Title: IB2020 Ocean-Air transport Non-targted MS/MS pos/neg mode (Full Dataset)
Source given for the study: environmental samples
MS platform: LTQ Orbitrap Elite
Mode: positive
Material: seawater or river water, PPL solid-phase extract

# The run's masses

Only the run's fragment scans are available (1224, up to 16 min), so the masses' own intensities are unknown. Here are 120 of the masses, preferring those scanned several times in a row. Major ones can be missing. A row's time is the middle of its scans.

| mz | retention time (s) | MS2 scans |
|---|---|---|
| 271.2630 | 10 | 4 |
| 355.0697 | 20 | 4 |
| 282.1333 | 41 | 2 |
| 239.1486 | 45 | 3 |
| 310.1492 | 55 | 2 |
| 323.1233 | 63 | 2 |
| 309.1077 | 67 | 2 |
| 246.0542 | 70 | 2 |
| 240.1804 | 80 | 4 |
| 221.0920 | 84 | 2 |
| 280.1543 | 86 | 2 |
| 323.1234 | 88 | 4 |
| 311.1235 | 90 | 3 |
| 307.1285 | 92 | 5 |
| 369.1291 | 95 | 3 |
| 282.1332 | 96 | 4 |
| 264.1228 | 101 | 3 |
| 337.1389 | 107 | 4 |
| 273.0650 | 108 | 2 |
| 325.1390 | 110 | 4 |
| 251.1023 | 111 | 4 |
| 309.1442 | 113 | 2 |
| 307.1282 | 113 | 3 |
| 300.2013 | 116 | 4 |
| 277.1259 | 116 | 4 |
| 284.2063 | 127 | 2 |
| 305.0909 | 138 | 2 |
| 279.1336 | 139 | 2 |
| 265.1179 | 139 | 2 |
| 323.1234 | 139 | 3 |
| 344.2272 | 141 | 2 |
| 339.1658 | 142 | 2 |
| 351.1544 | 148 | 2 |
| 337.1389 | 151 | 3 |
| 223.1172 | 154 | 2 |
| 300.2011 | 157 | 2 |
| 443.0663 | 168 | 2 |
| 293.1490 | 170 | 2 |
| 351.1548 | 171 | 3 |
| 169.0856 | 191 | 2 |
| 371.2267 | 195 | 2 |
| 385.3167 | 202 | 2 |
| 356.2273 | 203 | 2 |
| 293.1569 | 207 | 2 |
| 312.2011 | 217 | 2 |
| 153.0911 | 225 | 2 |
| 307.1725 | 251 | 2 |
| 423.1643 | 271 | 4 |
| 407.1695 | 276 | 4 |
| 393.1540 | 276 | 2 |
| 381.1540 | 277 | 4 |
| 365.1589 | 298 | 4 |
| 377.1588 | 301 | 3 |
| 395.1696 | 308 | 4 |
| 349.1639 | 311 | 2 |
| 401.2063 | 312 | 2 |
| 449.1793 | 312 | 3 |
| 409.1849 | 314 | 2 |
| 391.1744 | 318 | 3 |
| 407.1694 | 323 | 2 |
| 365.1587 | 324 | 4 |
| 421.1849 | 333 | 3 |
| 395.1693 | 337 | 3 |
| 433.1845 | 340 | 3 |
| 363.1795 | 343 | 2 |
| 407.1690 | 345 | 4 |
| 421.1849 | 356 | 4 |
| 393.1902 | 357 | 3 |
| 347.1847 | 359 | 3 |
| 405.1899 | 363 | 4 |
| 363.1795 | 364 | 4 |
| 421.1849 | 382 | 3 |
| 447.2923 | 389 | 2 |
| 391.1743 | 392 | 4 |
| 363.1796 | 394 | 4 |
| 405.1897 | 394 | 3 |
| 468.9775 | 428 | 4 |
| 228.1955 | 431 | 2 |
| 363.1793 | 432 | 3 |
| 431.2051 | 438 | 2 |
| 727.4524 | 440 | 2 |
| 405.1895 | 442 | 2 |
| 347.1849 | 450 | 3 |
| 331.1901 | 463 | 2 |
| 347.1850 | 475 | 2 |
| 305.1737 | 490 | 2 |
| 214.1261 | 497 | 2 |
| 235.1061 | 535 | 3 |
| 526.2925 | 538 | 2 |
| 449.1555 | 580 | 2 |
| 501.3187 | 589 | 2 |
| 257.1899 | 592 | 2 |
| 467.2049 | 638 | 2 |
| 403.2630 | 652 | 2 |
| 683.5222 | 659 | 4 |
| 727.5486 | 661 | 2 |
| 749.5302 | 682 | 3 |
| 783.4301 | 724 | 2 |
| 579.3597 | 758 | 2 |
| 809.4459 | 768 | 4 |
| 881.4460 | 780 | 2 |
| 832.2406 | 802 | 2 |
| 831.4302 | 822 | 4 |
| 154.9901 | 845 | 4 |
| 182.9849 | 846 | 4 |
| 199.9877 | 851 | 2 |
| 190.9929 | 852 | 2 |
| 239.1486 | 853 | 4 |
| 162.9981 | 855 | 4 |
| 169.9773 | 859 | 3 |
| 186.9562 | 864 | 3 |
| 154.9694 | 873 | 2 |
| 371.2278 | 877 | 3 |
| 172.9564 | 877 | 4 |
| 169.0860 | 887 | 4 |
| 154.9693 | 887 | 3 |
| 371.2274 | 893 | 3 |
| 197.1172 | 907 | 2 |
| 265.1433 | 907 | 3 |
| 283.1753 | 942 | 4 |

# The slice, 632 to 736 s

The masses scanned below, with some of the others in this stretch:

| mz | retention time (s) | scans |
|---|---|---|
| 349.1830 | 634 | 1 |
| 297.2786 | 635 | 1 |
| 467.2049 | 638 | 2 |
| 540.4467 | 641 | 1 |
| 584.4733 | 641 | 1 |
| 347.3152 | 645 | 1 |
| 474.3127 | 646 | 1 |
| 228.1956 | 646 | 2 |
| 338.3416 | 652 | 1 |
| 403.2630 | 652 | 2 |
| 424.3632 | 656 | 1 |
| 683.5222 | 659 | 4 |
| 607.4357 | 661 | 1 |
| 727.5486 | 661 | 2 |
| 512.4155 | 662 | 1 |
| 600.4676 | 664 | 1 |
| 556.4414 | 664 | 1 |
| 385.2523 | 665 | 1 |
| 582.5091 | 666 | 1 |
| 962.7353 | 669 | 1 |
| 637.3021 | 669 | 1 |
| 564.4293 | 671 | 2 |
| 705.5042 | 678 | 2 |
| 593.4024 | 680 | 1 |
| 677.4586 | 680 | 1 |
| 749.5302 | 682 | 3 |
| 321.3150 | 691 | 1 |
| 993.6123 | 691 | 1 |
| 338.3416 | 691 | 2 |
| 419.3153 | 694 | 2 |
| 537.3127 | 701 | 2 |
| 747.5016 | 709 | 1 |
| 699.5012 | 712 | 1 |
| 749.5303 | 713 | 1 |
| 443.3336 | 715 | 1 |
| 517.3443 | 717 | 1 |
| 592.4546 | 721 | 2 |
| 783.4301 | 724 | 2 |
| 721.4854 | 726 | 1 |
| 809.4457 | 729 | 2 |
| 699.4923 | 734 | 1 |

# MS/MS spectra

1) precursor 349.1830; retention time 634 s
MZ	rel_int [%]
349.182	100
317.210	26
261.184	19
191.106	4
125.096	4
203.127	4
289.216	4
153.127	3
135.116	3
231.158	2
Composition C14H30NaO8+; not identified further. Another ion of the same compound would help confirm this.

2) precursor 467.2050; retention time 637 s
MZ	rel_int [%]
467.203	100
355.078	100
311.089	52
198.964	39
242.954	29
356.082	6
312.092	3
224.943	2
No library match. Ranked ion formulas (unconfirmed): C19H35N2O9S+, score 0.58. Assuming C19H35N2O9S+: fragment formulas: 355.078 C11H19N2O9S+, 311.089 C10H19N2O7S+, 242.954 C3H3N2O9S+, 198.964 C2H3N2O7S+.

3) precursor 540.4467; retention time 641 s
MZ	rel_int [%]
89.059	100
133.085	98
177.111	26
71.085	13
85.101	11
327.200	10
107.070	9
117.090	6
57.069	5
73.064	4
C28H62NO8+; most likely C28H58O8 as [M+NH4]+. No structure assigned. Likely class: Organooxygen compounds.
Candidates for C28H58O8 [M+NH4]+, with the chance of each:
- CCCCCCCCCCCCCCOCCOCCOCCOCCOCCOCCOCCO: 53%
- other: 47%
Peaks:
- 327.200 C14H31O8+
- 117.090 C6H13O2+
- 107.070 C4H11O3+
- 85.101 C6H13+
- 73.064 C4H9O+
- 71.085 C5H11+
- 57.069 C4H9+

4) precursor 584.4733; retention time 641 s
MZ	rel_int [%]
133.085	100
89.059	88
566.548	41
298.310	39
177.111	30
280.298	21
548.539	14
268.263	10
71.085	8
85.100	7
Composition C30H66NO9+; not identified further.
Peaks:
- 298.310 C19H40NO+
- 280.298 C19H38N+
- 268.263 C17H34NO+
- 177.111 C8H17O4+
- 133.085 C6H13O3+
- 89.059 C4H9O2+
- 85.100 C6H13+
- 71.085 C5H11+

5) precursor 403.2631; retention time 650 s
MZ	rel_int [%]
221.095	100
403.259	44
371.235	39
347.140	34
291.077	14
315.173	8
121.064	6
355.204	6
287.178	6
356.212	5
Ion formula probably C28H35O2+.
Peaks:
- 403.259 C28H35O2+ precursor
- 371.235 C27H31O+ (loss of CH4O)
- 355.204 C26H27O+
- 315.173 C23H23O+ (loss of C5H12O)
- 287.178 C22H23+ (loss of C6H12O2)
- 221.095 C16H13O+ (loss of C12H22O)
- 121.064 C8H9O+

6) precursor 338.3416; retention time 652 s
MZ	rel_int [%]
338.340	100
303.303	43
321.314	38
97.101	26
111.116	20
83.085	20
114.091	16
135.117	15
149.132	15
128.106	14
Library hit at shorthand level: FA 22:1 amide | C22H43NO | [M+H]+.
Peaks:
- 338.340 C22H44NO+ precursor
- 321.314 C22H41O+ (loss of NH3)
- 303.303 C22H39+ (loss of H2O + NH3)
- 149.132 C11H17+
- 135.117 C10H15+
- 128.106 C7H14NO+
- 114.091 C6H12NO+
- 111.116 C8H15+
- 97.101 C7H13+
- 83.085 C6H11+

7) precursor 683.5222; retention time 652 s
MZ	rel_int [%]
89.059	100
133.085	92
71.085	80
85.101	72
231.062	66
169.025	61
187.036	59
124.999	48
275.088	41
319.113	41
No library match. Ranked ion formulas (unconfirmed): C36H76O9P+, score 0.28. Small ions: 133.085 C6H13O3+, 89.059 C4H9O2+, 85.101 C6H13+, 71.085 C5H11+. Often a marker: 133.085 (polyethylene glycol unit), 89.059 (polyethylene glycol unit); isomers are possible.

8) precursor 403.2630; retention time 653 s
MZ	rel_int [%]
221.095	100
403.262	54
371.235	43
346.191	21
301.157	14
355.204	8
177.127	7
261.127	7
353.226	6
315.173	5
Ion formula probably C28H35O2+.
Peaks:
- 403.262 C28H35O2+ precursor
- 371.235 C27H31O+ (loss of CH4O)
- 355.204 C26H27O+
- 353.226 C27H29+
- 346.191 C24H26O2+•
- 315.173 C23H23O+ (loss of C5H12O)
- 301.157 C22H21O+ (loss of C6H14O)
- 261.127 C19H17O+ (loss of C9H18O)
- 221.095 C16H13O+ (loss of C12H22O)
- 177.127 C12H17O+

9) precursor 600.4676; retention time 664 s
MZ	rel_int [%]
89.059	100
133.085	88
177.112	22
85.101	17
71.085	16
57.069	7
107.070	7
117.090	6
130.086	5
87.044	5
Composition C30H66NO10+; not identified further.
Peaks:
- 177.112 C8H17O4+
- 133.085 C6H13O3+
- 117.090 C6H13O2+
- 107.070 C4H11O3+
- 89.059 C4H9O2+
- 87.044 C4H7O2+
- 85.101 C6H13+
- 71.085 C5H11+
- 57.069 C4H9+

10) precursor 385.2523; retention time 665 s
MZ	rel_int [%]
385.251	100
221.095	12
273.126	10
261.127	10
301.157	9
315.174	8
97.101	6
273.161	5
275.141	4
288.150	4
Precursor ion composition C28H33O+; no structure assigned.
Peaks:
- 385.251 C28H33O+ precursor
- 315.174 C23H23O+ (loss of C5H10)
- 301.157 C22H21O+ (loss of C6H12)
- 288.150 C21H20O+•
- 275.141 C20H19O+ (loss of C8H14)
- 273.126 C20H17O+ (loss of C8H16)
- 261.127 C19H17O+ (loss of C9H16)
- 221.095 C16H13O+ (loss of C12H20)
- 97.101 C7H13+

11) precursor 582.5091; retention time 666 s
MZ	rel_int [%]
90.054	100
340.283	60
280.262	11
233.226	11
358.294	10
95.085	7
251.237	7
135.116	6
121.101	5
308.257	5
Composition C35H68NO5+; not identified further.
Peaks:
- 358.294 C20H40NO4+
- 340.283 C20H38NO3+
- 308.257 C19H34NO2+
- 280.262 C18H34NO+
- 251.237 C17H31O+
- 233.226 C17H29+
- 135.116 C10H15+
- 121.101 C9H13+
- 95.085 C7H11+
- 90.054 C3H8NO2+

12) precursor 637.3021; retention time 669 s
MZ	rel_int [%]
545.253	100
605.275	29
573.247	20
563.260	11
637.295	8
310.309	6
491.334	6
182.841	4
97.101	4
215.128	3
C37H41N4O6+; most likely C37H40N4O6 as [M+H]+. No structure assigned.
Peaks:
- 637.295 C37H41N4O6+ precursor
- 605.275 C36H37N4O5+ (loss of CH4O)
- 573.247 C35H33N4O4+
- 545.253 C34H33N4O3+ (loss of C3H8O3)
- 97.101 C7H13+

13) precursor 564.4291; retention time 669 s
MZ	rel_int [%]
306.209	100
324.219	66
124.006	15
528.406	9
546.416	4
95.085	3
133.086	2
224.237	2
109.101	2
C30H62NO6S+; most likely C30H61NO6S as [M+H]+. No structure assigned.
Candidates for C30H61NO6S [M+H]+, with the chance of each:
- CCCCCCCCCCCCCC(O)C(=O)NC(CS(=O)(=O)O)C(O)CCCCCCCCCCCC: 13%
- other: 87%
Peaks:
- 528.406 C30H58NO4S+ (loss of 2 H2O)
- 324.219 C15H34NO4S+
- 306.209 C15H32NO3S+
- 124.006 C2H6NO3S+

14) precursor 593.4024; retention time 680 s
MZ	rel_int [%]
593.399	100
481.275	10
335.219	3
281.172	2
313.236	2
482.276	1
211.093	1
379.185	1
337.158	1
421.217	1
C32H58NaO8+; most likely C32H58O8 as [M+Na]+. No structure assigned. Likely class: Fatty Acyls.
Peaks:
- 593.399 C32H58NaO8+ precursor
- 481.275 C24H42NaO8+ (loss of C8H16)
- 421.217 C21H34NaO7+ (loss of C11H24O)
- 313.236 C18H33O4+
- 281.172 C14H26NaO4+
- 211.093 C9H16NaO4+

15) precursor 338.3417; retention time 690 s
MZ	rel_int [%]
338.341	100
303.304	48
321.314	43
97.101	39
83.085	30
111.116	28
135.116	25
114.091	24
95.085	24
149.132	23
Lipid FA 22:1 amide (C22H43NO, [M+H]+), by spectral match. The chain is known only by its carbons and double bonds.
Peaks:
- 338.341 C22H44NO+ precursor
- 321.314 C22H41O+ (loss of NH3)
- 303.304 C22H39+ (loss of H2O + NH3)
- 149.132 C11H17+
- 135.116 C10H15+
- 114.091 C6H12NO+
- 111.116 C8H15+
- 97.101 C7H13+
- 95.085 C7H11+
- 83.085 C6H11+

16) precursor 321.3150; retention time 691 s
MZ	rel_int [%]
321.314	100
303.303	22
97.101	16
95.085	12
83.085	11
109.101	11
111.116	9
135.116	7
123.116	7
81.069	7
Appears at about the same time as scan 15, and the two masses fit one molecule, C22H43NO, as [M+H]+ there and [M+H-NH3]+ here. The ion is then C22H41O+.
Peaks:
- 321.314 C22H41O+ precursor
- 303.303 C22H39+ (loss of H2O)
- 135.116 C10H15+ (loss of C12H26O)
- 123.116 C9H15+ (loss of C13H26O)
- 111.116 C8H15+
- 109.101 C8H13+
- 97.101 C7H13+
- 95.085 C7H11+
- 83.085 C6H11+
- 81.069 C6H9+

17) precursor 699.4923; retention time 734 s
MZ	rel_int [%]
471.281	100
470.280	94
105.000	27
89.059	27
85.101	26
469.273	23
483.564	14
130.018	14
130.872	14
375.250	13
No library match. Formula: undetermined. Small ions: 89.059 C4H9O2+, 85.101 C6H13+. Often a marker: 89.059 (polyethylene glycol unit); isomers are possible.

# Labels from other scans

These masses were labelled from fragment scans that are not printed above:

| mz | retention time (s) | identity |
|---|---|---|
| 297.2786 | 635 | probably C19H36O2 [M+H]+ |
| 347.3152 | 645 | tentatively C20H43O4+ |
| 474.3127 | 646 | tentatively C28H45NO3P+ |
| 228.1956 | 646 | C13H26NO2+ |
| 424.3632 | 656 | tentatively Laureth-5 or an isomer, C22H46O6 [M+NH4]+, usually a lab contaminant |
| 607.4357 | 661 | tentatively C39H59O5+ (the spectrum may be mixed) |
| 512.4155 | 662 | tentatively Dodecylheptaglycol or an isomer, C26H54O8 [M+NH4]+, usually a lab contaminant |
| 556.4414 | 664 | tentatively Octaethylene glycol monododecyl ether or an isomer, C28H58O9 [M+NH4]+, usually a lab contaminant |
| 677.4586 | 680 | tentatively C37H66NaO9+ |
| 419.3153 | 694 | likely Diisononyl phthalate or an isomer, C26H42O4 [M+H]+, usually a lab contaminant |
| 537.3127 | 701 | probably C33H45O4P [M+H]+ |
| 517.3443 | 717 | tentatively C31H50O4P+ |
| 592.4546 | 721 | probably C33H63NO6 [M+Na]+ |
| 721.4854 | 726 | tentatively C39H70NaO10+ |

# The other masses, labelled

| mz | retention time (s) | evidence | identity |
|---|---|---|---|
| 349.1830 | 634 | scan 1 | probably C14H30NaO8+ |
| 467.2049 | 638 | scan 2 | unlabelled |
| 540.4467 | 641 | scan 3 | probably C28H58O8 [M+NH4]+ |
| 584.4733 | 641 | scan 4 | C30H66NO9+ |
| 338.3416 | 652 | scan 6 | putatively FA 22:1 amide, C22H43NO [M+H]+, usually a lab contaminant |
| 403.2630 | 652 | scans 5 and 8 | tentatively C28H35O2+ |
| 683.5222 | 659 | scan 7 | unlabelled |
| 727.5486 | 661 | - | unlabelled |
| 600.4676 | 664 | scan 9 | C30H66NO10+ |
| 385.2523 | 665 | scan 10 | C28H33O+ |
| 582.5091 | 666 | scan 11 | C35H68NO5+ |
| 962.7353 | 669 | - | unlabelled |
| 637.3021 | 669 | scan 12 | probably C37H40N4O6 [M+H]+ |
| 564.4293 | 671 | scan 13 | probably C30H61NO6S [M+H]+ |
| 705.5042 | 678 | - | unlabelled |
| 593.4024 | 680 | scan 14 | probably C32H58O8 [M+Na]+ |
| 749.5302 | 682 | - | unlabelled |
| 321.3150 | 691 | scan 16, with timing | probably [M+H-NH3]+ of the molecule that gives 338.3416 (putatively FA 22:1 amide), usually a lab contaminant |
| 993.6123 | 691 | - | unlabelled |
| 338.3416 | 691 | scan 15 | putatively FA 22:1 amide, C22H43NO [M+H]+, usually a lab contaminant |
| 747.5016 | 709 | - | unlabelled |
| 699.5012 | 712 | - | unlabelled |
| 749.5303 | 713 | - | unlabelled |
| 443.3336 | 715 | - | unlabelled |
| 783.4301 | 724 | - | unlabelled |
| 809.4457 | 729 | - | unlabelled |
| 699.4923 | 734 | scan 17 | unlabelled |

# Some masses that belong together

- At 691 s, 2 masses probably come from one molecule, putatively FA 22:1 amide (C22H43NO), usually a lab contaminant: 338.3416 [M+H]+ and 321.3150 [M+H-NH3]+.